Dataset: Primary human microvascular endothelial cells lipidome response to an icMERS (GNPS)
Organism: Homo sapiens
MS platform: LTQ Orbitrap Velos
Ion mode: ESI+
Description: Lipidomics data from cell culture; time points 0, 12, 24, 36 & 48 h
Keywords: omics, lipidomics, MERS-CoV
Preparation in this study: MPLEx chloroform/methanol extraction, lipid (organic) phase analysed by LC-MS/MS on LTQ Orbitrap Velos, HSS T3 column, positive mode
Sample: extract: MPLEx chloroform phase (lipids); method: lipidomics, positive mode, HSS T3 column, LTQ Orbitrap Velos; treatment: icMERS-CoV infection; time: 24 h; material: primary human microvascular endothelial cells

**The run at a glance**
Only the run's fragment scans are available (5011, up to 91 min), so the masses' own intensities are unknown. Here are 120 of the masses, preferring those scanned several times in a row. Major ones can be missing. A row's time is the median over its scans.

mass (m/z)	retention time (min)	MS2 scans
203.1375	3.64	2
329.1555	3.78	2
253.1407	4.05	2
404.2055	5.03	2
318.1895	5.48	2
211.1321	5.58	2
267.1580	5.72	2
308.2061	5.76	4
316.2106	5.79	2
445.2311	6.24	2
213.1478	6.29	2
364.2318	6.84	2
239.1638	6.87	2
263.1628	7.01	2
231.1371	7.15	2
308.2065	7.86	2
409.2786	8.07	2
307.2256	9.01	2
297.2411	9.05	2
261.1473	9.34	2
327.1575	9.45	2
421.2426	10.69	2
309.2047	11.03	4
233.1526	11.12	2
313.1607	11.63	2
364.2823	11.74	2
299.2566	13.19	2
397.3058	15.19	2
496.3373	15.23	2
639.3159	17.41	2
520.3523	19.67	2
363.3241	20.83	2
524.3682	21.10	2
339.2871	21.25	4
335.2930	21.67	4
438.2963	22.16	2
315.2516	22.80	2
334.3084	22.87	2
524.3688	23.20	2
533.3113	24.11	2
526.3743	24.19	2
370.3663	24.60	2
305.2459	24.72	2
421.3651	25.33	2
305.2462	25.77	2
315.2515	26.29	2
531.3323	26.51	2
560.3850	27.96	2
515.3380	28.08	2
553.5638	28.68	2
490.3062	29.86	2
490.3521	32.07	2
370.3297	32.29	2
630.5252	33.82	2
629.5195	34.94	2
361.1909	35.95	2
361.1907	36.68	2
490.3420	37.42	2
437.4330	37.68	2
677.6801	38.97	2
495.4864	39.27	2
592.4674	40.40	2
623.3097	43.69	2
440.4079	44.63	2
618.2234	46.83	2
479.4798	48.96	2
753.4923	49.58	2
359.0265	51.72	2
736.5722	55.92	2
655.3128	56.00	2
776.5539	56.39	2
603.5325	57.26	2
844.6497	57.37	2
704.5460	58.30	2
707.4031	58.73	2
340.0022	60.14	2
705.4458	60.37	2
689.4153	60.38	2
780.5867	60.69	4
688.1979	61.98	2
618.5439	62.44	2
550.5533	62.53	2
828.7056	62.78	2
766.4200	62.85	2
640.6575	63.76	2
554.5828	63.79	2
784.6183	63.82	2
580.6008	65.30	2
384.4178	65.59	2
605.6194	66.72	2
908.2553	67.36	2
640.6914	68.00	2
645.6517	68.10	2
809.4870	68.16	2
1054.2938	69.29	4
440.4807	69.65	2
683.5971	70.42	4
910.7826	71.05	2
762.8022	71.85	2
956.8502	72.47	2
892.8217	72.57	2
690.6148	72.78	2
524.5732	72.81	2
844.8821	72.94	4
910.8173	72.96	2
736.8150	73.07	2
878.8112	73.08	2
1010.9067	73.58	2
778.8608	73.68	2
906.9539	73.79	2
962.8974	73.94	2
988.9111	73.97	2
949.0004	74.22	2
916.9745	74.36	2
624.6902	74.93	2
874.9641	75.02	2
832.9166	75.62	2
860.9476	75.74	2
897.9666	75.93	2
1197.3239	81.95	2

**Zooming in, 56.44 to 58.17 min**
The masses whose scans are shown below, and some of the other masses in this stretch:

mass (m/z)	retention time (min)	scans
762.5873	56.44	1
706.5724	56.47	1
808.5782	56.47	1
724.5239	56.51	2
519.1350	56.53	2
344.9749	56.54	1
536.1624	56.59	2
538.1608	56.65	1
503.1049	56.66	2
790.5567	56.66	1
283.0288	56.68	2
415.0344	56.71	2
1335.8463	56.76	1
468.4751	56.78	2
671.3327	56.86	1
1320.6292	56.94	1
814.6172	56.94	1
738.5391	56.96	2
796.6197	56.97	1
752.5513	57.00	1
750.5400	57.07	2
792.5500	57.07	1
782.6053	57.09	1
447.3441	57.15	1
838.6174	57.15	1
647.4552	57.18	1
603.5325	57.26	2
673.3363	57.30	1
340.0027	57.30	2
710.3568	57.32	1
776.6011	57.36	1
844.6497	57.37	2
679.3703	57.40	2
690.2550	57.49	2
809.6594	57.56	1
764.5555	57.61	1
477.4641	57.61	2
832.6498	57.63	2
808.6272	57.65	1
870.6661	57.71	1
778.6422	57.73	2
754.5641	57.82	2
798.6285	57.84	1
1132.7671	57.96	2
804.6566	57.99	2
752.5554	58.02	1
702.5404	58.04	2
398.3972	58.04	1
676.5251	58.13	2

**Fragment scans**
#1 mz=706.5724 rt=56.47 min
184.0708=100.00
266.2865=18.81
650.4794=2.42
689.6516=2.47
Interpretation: Ion formula probably C39H81NO7P+.

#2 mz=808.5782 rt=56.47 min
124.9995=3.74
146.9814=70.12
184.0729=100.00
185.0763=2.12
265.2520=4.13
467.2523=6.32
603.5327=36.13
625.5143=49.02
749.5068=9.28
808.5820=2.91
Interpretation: Ion formula probably C44H84NNaO8P+. (p = 0.74). Class: Glycerophospholipids. A better scan would help confirm this.
Assigned peaks: 808.5820 C44H84NNaO8P+ precursor | 749.5068 C41H75NaO8P+ loss of C3H9N | 603.5327 C39H71O4+ | 467.2523 C23H41NaO6P+ | 265.2520 C18H33O+ | 146.9814 C2H5NaO4P+

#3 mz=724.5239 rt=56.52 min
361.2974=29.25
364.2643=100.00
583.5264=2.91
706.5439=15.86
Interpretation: Ion formula probably C41H75NO7P+.

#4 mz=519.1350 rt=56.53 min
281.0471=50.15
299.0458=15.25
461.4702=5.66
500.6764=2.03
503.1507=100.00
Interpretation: Likely siloxane background ion. A better scan would help confirm this. (p = 0.93)

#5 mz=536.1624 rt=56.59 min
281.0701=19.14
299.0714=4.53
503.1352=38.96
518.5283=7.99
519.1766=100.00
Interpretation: Likely siloxane background ion. A better scan would help confirm this. (p = 0.93)

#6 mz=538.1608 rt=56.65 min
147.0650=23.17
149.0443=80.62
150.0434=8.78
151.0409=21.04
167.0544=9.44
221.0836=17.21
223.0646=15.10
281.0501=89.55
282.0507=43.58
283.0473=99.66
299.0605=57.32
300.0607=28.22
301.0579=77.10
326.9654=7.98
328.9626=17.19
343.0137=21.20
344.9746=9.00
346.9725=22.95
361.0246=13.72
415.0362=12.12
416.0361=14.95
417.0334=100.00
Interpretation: Fragments with one fitting formula: 149.0443 C5H9O5+, 147.0650 C6H11O4+. Formula: undetermined. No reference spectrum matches.

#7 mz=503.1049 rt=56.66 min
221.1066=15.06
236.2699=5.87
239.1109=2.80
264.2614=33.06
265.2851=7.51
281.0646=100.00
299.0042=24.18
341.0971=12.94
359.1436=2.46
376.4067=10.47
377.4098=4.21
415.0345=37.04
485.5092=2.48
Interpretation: Likely siloxane background ion. A better scan would help confirm this. (p = 0.93)

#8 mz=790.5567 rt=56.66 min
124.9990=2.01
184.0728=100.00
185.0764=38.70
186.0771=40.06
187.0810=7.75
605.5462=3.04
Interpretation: Likely formula C42H80NO10P ([M+H]+, ion C42H81NO10P+). A better scan would help confirm this. (p = 0.86).
Assigned peaks: 184.0728 C5H15NO4P+

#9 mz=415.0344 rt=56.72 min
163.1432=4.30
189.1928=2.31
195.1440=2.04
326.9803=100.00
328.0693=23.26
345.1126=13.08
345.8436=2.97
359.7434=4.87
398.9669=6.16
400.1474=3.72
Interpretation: Likely inorganic or metal-containing ion. A better scan would help confirm this. (p = 0.78)

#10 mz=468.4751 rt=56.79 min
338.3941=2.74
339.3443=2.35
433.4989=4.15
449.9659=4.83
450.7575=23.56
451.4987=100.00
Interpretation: Ion formula probably C30H62NO2+. A better scan would help confirm this. Some main peaks are unassigned, so the spectrum may be mixed.

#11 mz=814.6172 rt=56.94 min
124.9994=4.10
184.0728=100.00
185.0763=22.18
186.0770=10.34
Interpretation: [M+H]+ of PC 38:3, C46H86NO8P. The selected precursor is its M+2 isotope peak. (p = 0.91)

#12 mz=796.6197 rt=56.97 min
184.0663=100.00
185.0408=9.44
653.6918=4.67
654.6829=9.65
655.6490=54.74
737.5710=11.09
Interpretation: Ion formula probably C46H87NO7P+. A better scan would help confirm this.

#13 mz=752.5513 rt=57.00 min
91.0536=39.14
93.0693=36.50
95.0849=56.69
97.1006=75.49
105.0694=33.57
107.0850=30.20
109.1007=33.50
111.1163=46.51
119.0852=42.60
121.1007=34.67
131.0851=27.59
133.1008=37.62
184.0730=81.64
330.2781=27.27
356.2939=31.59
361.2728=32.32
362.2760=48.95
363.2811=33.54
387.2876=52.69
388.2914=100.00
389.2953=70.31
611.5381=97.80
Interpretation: Fragments with one fitting formula: 133.1008 C10H13+, 131.0851 C10H11+, 121.1007 C9H13+, 119.0852 C9H11+, 111.1163 C8H15+, 109.1007 C8H13+, 107.0850 C8H11+, 105.0694 C8H9+, 97.1006 C7H13+, 95.0849 C7H11+, 93.0693 C7H9+, 91.0536 C7H7+. Often a marker: 91.0536 (benzyl or tropylium); isomers are possible. Formula: undetermined. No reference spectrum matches.

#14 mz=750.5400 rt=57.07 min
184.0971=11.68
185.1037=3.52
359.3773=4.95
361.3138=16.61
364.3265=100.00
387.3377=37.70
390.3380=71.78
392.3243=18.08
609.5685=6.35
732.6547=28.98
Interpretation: Ion formula probably C43H77NO7P+. A better scan would help confirm this.

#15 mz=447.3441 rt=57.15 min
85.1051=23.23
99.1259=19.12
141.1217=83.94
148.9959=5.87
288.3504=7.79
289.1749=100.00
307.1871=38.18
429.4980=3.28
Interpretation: Ion formula probably C28H47O4+. A better scan would help confirm this. Some main peaks are unassigned, so the spectrum may be mixed.

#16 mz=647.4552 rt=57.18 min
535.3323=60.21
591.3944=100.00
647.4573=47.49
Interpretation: Tentatively Irgafos 168, CC(C)(C)c1ccc(OP(Oc2ccc(C(C)(C)C)cc2C(C)(C)C)Oc2ccc(C(C)(C)C)cc2C(C)(C)C)c(C(C)(C)C)c1 (C42H63O3P, [M+H]+). (p = 0.51). Class: Benzene and substituted derivatives.
Assigned peaks: 647.4573 C42H64O3P+ precursor | 591.3944 C38H56O3P+ loss of C4H8 | 535.3323 C34H48O3P+
Structure candidates for C42H63O3P [M+H]+, most likely first: 51% Irgafos 168, CC(C)(C)c1ccc(OP(Oc2ccc(C(C)(C)C)cc2C(C)(C)C)Oc2ccc(C(C)(C)C)cc2C(C)(C)C)c(C(C)(C)C)c1 | 5% tris(3,5-ditert-butylphenyl) phosphite, CC(C)(C)c1cc(OP(Oc2cc(C(C)(C)C)cc(C(C)(C)C)c2)Oc2cc(C(C)(C)C)cc(C(C)(C)C)c2)cc(C(C)(C)C)c1 | 4% tris(2,6-ditert-butylphenyl) phosphite, CC(C)(C)c1cccc(C(C)(C)C)c1OP(Oc1c(C(C)(C)C)cccc1C(C)(C)C)Oc1c(C(C)(C)C)cccc1C(C)(C)C | 40% other

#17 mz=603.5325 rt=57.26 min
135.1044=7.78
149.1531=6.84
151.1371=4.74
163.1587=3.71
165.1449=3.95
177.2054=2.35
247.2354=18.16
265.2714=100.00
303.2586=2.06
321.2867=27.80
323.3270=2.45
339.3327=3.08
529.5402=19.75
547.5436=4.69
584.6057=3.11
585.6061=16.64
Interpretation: Ion formula probably C39H71O4+.

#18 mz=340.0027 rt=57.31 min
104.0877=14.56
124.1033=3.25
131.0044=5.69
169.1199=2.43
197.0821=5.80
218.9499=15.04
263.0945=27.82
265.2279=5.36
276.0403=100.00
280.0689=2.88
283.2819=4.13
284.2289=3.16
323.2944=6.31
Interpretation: Tentative formulas, best first: C14H11ClNO5S+, score 0.30. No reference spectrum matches.

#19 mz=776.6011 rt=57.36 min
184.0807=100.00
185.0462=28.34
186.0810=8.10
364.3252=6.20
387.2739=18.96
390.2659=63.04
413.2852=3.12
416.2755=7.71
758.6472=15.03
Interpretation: Likely formula C46H81NO8 ([M+H]+, ion C46H82NO8+). A better scan would help confirm this. (p = 0.75).
Assigned peaks: 387.2739 C21H39O6+ | 185.0462 C11H7NO2+• | 184.0807 C5H14NO6+

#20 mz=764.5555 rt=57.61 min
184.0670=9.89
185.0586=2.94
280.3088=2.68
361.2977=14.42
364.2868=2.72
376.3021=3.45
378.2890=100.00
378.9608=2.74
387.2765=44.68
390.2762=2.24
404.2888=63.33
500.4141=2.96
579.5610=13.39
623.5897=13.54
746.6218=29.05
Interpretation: Composition C44H79NO7P+; not identified further. (p = 0.93). Class: Glycerophospholipids. A better scan would help confirm this.
Assigned peaks: 387.2765 C24H37NO3+• | 361.2977 C23H39NO2+•

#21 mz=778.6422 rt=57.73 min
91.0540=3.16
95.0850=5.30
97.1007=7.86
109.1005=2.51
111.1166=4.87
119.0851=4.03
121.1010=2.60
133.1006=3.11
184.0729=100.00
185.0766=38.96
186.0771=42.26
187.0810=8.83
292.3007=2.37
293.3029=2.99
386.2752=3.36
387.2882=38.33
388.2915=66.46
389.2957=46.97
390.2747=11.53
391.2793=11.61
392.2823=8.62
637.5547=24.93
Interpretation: Fragments with one fitting formula: 97.1007 C7H13+, 95.0850 C7H11+. Formula: undetermined. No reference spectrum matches.

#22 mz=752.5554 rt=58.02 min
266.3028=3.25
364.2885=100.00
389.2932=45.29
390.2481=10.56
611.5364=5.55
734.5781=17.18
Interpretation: Ion formula probably C43H79NO7P+. (p = 0.84). Class: Glycerophospholipids.
Assigned peaks: 611.5364 C41H71O3+

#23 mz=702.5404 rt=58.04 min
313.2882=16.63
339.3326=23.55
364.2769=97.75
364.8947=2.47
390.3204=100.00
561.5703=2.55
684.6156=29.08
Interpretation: Ion formula probably C39H77NO7P+. A better scan would help confirm this.

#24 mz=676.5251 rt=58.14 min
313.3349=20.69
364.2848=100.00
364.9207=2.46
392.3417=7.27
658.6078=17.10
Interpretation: Likely formula C37H74NO7P ([M+H]+, ion C37H75NO7P+). (p = 0.93). Class: Glycerophospholipids. A better scan would help confirm this.
Assigned peaks: 364.2848 C22H38NO3+

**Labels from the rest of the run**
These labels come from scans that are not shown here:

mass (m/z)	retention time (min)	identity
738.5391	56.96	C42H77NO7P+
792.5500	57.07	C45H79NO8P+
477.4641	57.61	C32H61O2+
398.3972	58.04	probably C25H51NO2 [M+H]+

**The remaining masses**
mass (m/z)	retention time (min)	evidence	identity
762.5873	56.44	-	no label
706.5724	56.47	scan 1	tentatively C39H81NO7P+
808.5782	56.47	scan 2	tentatively C44H84NNaO8P+
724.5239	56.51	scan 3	tentatively C41H75NO7P+
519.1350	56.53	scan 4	probably a siloxane background ion
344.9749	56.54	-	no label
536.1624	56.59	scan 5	probably a siloxane background ion
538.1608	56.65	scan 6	no label
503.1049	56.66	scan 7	probably a siloxane background ion
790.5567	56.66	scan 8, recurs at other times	probably C42H80NO10P [M+H]+ (perhaps background, or a peak's tail)
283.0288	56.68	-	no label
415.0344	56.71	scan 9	probably an inorganic or metal-containing ion
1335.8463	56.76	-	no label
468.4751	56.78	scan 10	tentatively C30H62NO2+ (the spectrum may be mixed)
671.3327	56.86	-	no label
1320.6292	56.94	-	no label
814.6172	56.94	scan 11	perhaps an isotope peak of C46H87NO8P+
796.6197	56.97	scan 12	tentatively C46H87NO7P+
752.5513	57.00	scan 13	no label
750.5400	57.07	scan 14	tentatively C43H77NO7P+
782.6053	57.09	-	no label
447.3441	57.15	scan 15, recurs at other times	tentatively C28H47O4+ (the spectrum may be mixed) (perhaps background, or a peak's tail)
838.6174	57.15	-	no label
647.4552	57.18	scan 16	tentatively Irgafos 168, C42H63O3P [M+H]+, usually a lab contaminant
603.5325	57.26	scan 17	tentatively C39H71O4+
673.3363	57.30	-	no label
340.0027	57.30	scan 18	no label
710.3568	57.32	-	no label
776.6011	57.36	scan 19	probably C46H81NO8 [M+H]+
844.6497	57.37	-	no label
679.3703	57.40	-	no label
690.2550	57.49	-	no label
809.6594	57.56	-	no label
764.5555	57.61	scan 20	probably C44H79NO7P+
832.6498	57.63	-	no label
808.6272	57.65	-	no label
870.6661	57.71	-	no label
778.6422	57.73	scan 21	no label
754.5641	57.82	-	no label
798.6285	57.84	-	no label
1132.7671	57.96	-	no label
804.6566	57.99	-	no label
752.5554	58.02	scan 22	tentatively C43H79NO7P+
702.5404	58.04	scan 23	tentatively C39H77NO7P+
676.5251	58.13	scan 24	probably C37H74NO7P [M+H]+